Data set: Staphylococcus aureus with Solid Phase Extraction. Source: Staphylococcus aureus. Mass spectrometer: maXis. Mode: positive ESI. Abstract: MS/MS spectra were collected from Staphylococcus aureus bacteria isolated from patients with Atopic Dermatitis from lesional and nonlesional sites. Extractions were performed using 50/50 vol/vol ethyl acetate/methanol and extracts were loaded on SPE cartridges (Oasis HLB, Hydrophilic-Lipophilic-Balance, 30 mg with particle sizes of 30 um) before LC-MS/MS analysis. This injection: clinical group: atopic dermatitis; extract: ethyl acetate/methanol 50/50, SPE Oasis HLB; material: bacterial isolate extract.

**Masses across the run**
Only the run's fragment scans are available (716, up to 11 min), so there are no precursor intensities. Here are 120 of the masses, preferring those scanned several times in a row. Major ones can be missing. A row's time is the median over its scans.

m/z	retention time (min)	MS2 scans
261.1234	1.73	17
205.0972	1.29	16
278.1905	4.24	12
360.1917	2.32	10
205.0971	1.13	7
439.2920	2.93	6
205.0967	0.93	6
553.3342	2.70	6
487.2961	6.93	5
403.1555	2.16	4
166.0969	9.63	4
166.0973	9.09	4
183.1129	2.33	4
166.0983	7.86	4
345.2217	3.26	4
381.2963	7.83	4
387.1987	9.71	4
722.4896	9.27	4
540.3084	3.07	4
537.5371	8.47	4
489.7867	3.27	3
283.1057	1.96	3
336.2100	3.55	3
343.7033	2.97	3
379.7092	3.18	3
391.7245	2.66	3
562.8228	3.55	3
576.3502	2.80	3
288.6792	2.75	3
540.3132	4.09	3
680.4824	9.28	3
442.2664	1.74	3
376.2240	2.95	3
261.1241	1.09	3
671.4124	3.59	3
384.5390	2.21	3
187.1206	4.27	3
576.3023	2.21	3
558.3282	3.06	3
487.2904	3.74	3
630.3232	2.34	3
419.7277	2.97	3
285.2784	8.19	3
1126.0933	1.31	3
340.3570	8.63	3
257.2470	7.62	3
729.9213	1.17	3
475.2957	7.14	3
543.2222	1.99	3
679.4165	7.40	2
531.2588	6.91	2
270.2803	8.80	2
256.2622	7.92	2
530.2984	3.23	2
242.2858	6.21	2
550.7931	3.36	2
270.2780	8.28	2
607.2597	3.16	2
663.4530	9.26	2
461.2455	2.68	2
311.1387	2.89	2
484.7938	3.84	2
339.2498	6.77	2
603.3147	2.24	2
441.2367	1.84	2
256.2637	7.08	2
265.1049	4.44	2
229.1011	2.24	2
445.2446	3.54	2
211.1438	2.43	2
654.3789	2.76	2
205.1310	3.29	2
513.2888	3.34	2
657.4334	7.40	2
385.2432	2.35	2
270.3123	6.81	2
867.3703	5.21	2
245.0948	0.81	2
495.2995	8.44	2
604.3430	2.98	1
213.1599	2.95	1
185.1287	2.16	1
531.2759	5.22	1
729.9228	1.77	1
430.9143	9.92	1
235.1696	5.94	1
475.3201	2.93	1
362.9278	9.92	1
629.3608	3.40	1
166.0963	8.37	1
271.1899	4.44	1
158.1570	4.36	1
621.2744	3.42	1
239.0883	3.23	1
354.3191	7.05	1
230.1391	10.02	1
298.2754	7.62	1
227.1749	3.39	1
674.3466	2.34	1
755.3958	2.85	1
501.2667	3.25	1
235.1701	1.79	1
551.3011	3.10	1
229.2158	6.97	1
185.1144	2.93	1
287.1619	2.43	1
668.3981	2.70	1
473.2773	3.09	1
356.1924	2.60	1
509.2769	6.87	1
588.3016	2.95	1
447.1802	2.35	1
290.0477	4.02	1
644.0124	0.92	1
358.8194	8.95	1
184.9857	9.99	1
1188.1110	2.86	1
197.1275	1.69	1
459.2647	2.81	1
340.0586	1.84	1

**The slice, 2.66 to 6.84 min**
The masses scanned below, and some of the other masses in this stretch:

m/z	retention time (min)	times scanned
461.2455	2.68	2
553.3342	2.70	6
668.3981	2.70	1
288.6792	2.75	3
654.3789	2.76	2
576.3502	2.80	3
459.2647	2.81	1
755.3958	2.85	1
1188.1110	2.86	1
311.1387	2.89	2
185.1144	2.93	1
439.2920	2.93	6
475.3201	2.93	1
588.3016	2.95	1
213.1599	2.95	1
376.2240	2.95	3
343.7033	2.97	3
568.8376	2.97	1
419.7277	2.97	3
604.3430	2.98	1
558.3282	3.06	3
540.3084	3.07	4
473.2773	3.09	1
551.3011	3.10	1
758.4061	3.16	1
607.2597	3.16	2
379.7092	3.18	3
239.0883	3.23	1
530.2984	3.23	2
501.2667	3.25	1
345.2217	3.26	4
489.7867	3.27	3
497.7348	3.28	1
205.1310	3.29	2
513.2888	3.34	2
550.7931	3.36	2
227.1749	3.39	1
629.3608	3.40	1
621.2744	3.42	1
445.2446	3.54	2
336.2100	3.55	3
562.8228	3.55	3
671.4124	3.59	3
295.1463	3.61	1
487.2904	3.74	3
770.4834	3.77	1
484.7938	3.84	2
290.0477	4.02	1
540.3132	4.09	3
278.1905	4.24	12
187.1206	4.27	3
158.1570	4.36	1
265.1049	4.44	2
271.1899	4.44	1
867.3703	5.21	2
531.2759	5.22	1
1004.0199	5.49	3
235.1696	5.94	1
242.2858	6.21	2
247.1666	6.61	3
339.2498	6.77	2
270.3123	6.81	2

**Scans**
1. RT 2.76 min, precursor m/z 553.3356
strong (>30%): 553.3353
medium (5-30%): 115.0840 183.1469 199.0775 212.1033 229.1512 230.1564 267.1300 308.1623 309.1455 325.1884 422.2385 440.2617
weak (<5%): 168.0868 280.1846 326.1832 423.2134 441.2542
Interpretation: Ion C26H45N6O7+, likely [M+H]+ of C26H44N6O7; structure open. This scan alone may not settle the call.

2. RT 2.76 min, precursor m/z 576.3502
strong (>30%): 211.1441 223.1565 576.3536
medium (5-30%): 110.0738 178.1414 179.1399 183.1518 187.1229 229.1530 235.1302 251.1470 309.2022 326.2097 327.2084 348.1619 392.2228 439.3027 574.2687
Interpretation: Ion C28H46N7O6+, likely [M+H]+ of C28H45N7O6; structure open. This scan alone may not settle the call.

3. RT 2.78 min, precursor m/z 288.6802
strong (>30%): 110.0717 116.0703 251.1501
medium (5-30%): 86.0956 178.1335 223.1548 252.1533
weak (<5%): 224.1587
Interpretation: Small ions: 86.0956 C5H12N+.

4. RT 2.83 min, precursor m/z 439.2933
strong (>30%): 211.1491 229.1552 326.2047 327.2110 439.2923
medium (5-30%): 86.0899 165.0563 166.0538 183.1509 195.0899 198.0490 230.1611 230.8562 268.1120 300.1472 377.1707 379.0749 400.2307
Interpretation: Ion C22H39N4O5+, likely [M+H]+ of C22H38N4O5; structure open. This scan alone may not settle the call.

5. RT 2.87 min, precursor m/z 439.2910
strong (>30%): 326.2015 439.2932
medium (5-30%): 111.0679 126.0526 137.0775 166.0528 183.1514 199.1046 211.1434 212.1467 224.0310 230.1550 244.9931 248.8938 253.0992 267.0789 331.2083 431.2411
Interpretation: Ion C22H39N4O5+, likely [M+H]+ of C22H38N4O5; structure open. Likely class: Polypeptides. This scan alone may not settle the call.

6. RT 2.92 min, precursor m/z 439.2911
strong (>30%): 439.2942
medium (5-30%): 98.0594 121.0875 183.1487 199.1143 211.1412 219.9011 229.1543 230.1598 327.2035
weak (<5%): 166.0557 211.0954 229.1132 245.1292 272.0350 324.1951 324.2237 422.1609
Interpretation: Ion C22H39N4O5+, likely [M+H]+ of C22H38N4O5; structure open. This scan alone may not settle the call.

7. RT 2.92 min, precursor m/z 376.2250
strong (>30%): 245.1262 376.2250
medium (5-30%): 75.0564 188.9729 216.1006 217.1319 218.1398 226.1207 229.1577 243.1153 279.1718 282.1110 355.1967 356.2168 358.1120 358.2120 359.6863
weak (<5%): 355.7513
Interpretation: Precursor loses H2O to 358.2120. Ion C20H30N3O4+, likely [M+H]+ of C20H29N3O4; structure open. This scan alone may not settle the call.

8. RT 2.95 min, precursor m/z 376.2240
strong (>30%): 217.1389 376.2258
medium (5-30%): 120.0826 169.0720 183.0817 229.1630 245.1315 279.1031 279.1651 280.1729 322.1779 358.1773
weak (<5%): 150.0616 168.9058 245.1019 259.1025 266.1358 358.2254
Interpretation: Ion C20H30N3O4+, likely [M+H]+ of C20H29N3O4; structure open. This scan alone may not settle the call.
Candidates for C20H29N3O4 [M+H]+, with the chance of each:
- Phe-Pro-Ile, CCC(C)C(NC(=O)C1CCCN1C(=O)C(N)Cc1ccccc1)C(=O)O 27%
- Pro-Phe-Ile, CCC(C)C(NC(=O)C(Cc1ccccc1)NC(=O)C1CCCN1)C(=O)O 3%
- something else 70%

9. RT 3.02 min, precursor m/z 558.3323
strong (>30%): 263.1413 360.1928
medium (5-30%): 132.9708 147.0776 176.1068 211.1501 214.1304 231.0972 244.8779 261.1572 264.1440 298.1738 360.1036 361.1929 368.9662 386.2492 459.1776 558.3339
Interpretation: Likely CC(C)C(N)C(=O)NC(C(=O)N1CCCC1C(=O)N1CCCC1C(=O)NC(Cc1ccccc1)C(=O)O)C(C)C or a close isomer (C29H43N5O6, [M+H]+). This scan alone may not settle the call.

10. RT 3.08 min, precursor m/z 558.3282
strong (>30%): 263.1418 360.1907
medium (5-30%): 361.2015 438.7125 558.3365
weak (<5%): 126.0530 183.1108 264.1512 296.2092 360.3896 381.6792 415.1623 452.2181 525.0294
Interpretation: Tentative composition C29H44N5O6+.

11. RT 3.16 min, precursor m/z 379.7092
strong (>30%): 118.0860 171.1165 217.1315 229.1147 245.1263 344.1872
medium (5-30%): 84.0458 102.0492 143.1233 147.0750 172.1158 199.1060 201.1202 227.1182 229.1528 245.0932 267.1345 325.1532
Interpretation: Small ions: 118.0860 C5H12NO2+, 84.0458 C4H6NO+.

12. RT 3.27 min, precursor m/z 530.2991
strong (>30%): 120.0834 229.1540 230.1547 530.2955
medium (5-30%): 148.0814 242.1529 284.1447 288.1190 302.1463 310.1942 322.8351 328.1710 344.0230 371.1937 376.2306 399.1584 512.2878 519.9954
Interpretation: Precursor loses H2O to 512.2878. Tentatively CCC(C)C(NC(=O)C1CCCN1C(=O)CNC(=O)C1CCCN1C(=O)C(N)Cc1ccccc1)C(=O)O or a related isomer (C27H39N5O6, [M+H]+). Likely class: Polypeptides. This scan alone may not settle the call.
Candidates for C27H39N5O6 [M+H]+, with the chance of each:
- CCC(C)C(NC(=O)C1CCCN1C(=O)CNC(=O)C1CCCN1C(=O)C(N)Cc1ccccc1)C(=O)O 33%
- CC(C)CC(NC(=O)C1CCCN1C(=O)CNC(=O)C1CCCN1C(=O)C(N)Cc1ccccc1)C(=O)O (in silico) 7%
- CCC(C)C(NC(=O)C1CCCN1C(=O)C(Cc1ccccc1)NC(=O)C1CCCN1C(=O)CN)C(=O)O 3%
- something else 57%

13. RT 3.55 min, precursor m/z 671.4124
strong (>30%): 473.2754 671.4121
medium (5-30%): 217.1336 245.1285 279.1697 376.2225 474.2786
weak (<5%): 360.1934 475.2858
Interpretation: Fragment formulas: 279.1697 C15H23N2O3+, 245.1285 C14H17N2O2+, 217.1336 C13H17N2O+. Tentatively CC(C)CC(NC(=O)C(Cc1ccccc1)NC(=O)C1CCCN1C(=O)C1CCCN1C(=O)C(NC(=O)C(N)C(C)C)C(C)C)C(=O)O or a related isomer (C35H54N6O7, [M+H]+). Likely class: Polypeptides.

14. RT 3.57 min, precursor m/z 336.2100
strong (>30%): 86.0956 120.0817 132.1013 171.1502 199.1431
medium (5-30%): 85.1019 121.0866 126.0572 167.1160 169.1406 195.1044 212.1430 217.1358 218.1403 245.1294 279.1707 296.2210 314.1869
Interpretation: Small ions: 86.0956 C5H12N+, 85.1019 C6H13+.

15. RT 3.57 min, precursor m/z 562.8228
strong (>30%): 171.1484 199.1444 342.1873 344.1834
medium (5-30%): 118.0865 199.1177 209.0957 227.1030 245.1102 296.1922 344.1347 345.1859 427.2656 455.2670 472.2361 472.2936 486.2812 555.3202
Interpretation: Small ions: 118.0865 C5H12NO2+.

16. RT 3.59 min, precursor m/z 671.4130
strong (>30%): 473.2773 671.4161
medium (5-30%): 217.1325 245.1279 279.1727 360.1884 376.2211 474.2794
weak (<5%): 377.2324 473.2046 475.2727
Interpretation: Peaks explained: 473.2773 C25H37N4O5+, 245.1279 C14H17N2O2+, 217.1325 C13H17N2O+. Tentatively CC(C)CC(NC(=O)C(Cc1ccccc1)NC(=O)C1CCCN1C(=O)C1CCCN1C(=O)C(NC(=O)C(N)C(C)C)C(C)C)C(=O)O or a related isomer (C35H54N6O7, [M+H]+).

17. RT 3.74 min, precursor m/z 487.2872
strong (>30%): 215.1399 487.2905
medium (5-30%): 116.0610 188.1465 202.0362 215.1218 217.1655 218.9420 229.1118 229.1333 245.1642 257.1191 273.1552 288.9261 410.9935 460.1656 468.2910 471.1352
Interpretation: Tentative composition C26H39N4O5+. This scan alone may not settle the call.

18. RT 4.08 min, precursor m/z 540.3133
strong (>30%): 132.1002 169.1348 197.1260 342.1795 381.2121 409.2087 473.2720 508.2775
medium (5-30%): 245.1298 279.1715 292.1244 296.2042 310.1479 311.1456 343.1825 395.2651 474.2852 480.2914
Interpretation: Precursor loses C2H4O2 to 480.2914. Small ions: 169.1348 C9H17N2O+.

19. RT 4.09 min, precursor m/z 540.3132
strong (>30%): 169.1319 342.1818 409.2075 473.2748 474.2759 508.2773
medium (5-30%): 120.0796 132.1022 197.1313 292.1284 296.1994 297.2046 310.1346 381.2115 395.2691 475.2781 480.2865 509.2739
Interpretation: Precursor loses CH5N to 509.2739.

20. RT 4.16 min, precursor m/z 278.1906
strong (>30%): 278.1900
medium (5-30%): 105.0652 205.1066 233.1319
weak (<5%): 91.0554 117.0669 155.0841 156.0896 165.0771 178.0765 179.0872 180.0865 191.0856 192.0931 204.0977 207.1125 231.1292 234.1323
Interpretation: Precursor loses C2H7N to 233.1319. The ion is C20H24N+. This scan alone may not settle the call.

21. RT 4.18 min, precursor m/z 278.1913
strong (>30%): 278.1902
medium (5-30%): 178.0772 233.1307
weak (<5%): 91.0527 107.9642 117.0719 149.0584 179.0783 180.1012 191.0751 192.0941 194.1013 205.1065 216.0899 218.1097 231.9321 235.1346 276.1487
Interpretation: Assigned product ions: 233.1307 C18H17+, 91.0527 C7H7+. The ion is C20H24N+.

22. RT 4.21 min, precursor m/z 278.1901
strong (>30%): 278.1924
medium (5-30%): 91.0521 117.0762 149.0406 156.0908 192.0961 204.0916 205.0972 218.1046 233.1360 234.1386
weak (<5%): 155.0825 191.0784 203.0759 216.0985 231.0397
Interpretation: The ion is C20H24N+. This scan alone may not settle the call.

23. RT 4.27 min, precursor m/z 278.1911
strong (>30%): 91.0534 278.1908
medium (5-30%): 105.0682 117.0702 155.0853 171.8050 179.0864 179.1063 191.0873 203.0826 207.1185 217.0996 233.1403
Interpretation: Fragment formulas: 179.0864 C14H11+, 155.0853 C12H11+, 117.0702 C9H9+, 105.0682 C8H9+, 91.0534 C7H7+. The ion is C20H24N+.

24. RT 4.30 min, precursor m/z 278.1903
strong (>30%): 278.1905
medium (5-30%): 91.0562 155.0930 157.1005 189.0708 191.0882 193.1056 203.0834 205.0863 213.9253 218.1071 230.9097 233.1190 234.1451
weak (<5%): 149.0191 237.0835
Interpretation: The ion is C20H24N+. This scan alone may not settle the call.

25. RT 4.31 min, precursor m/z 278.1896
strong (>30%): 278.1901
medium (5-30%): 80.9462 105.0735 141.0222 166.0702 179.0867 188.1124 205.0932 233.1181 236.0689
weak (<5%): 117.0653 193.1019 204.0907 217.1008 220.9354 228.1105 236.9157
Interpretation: The ion is C20H24N+. This scan alone may not settle the call.

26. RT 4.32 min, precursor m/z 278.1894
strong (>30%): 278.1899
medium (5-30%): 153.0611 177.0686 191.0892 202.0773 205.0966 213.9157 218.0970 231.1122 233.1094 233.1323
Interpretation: Precursor loses C2H7N to 233.1323. Assigned ions: 233.1323 C18H17+, 177.0686 C14H9+. Tentative composition C20H24N+.

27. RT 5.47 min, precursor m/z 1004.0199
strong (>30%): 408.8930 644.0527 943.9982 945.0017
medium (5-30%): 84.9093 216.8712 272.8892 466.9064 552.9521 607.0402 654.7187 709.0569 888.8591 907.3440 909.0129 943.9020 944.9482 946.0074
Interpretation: Precursor loses C3H9N to 944.9482, C2H4O2 to 943.9982.

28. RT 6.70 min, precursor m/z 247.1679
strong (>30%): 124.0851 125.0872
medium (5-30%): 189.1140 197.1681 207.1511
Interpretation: Tentative composition C12H19N6+. This scan alone may not settle the call.

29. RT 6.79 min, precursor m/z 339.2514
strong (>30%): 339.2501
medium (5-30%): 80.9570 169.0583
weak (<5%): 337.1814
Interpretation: The ion is C18H36NaO4+. Another ion of the same compound would help confirm this.

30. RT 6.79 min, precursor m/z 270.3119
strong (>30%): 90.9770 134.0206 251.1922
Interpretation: Tentative composition C18H40N+. This scan alone may not settle the call.

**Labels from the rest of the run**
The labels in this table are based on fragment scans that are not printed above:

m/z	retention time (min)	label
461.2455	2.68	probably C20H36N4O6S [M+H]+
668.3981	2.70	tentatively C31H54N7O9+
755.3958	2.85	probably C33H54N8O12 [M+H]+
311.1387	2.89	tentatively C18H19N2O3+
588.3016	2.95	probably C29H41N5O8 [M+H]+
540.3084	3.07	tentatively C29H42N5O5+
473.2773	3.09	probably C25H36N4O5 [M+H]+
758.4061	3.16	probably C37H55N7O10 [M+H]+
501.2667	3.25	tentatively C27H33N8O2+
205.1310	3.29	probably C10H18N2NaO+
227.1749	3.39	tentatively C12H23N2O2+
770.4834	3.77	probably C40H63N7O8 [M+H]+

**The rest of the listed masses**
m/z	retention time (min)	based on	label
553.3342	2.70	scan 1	probably C26H44N6O7 [M+H]+
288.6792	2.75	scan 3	unknown
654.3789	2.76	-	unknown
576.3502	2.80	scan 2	probably C28H45N7O6 [M+H]+
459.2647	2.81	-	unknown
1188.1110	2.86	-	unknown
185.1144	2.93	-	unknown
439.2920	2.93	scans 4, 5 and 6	probably C22H38N4O5 [M+H]+
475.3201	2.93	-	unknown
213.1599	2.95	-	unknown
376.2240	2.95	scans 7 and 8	probably C20H29N3O4 [M+H]+
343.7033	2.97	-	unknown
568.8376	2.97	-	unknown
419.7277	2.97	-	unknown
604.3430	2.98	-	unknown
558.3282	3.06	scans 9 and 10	likely CC(C)C(N)C(=O)NC(C(=O)N1CCCC1C(=O)N1CCCC1C(=O)NC(Cc1ccccc1)C(=O)O)C(C)C or an isomer, C29H43N5O6 [M+H]+
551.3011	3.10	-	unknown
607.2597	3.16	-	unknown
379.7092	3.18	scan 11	unknown
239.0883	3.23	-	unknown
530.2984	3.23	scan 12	tentatively CCC(C)C(NC(=O)C1CCCN1C(=O)CNC(=O)C1CCCN1C(=O)C(N)Cc1ccccc1)C(=O)O or an isomer, C27H39N5O6 [M+H]+
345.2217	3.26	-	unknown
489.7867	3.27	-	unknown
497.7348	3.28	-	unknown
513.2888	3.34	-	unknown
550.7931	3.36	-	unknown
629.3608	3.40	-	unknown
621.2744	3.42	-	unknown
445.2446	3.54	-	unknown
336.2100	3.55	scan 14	unknown
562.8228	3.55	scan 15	unknown
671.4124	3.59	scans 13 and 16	tentatively CC(C)CC(NC(=O)C(Cc1ccccc1)NC(=O)C1CCCN1C(=O)C1CCCN1C(=O)C(NC(=O)C(N)C(C)C)C(C)C)C(=O)O or an isomer, C35H54N6O7 [M+H]+
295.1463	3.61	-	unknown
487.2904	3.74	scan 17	tentatively C26H39N4O5+
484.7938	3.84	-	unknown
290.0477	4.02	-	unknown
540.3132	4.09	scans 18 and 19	unknown
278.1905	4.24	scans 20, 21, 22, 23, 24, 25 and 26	probably C20H24N+
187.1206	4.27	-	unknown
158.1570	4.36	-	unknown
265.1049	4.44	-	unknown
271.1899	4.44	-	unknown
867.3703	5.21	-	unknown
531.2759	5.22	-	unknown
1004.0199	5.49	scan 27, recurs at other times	unknown (perhaps background, or a peak's tail)
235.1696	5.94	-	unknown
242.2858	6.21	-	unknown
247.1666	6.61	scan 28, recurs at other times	tentatively C12H19N6+ (perhaps background, or a peak's tail)
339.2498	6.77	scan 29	probably C18H36NaO4+
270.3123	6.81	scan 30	tentatively C18H40N+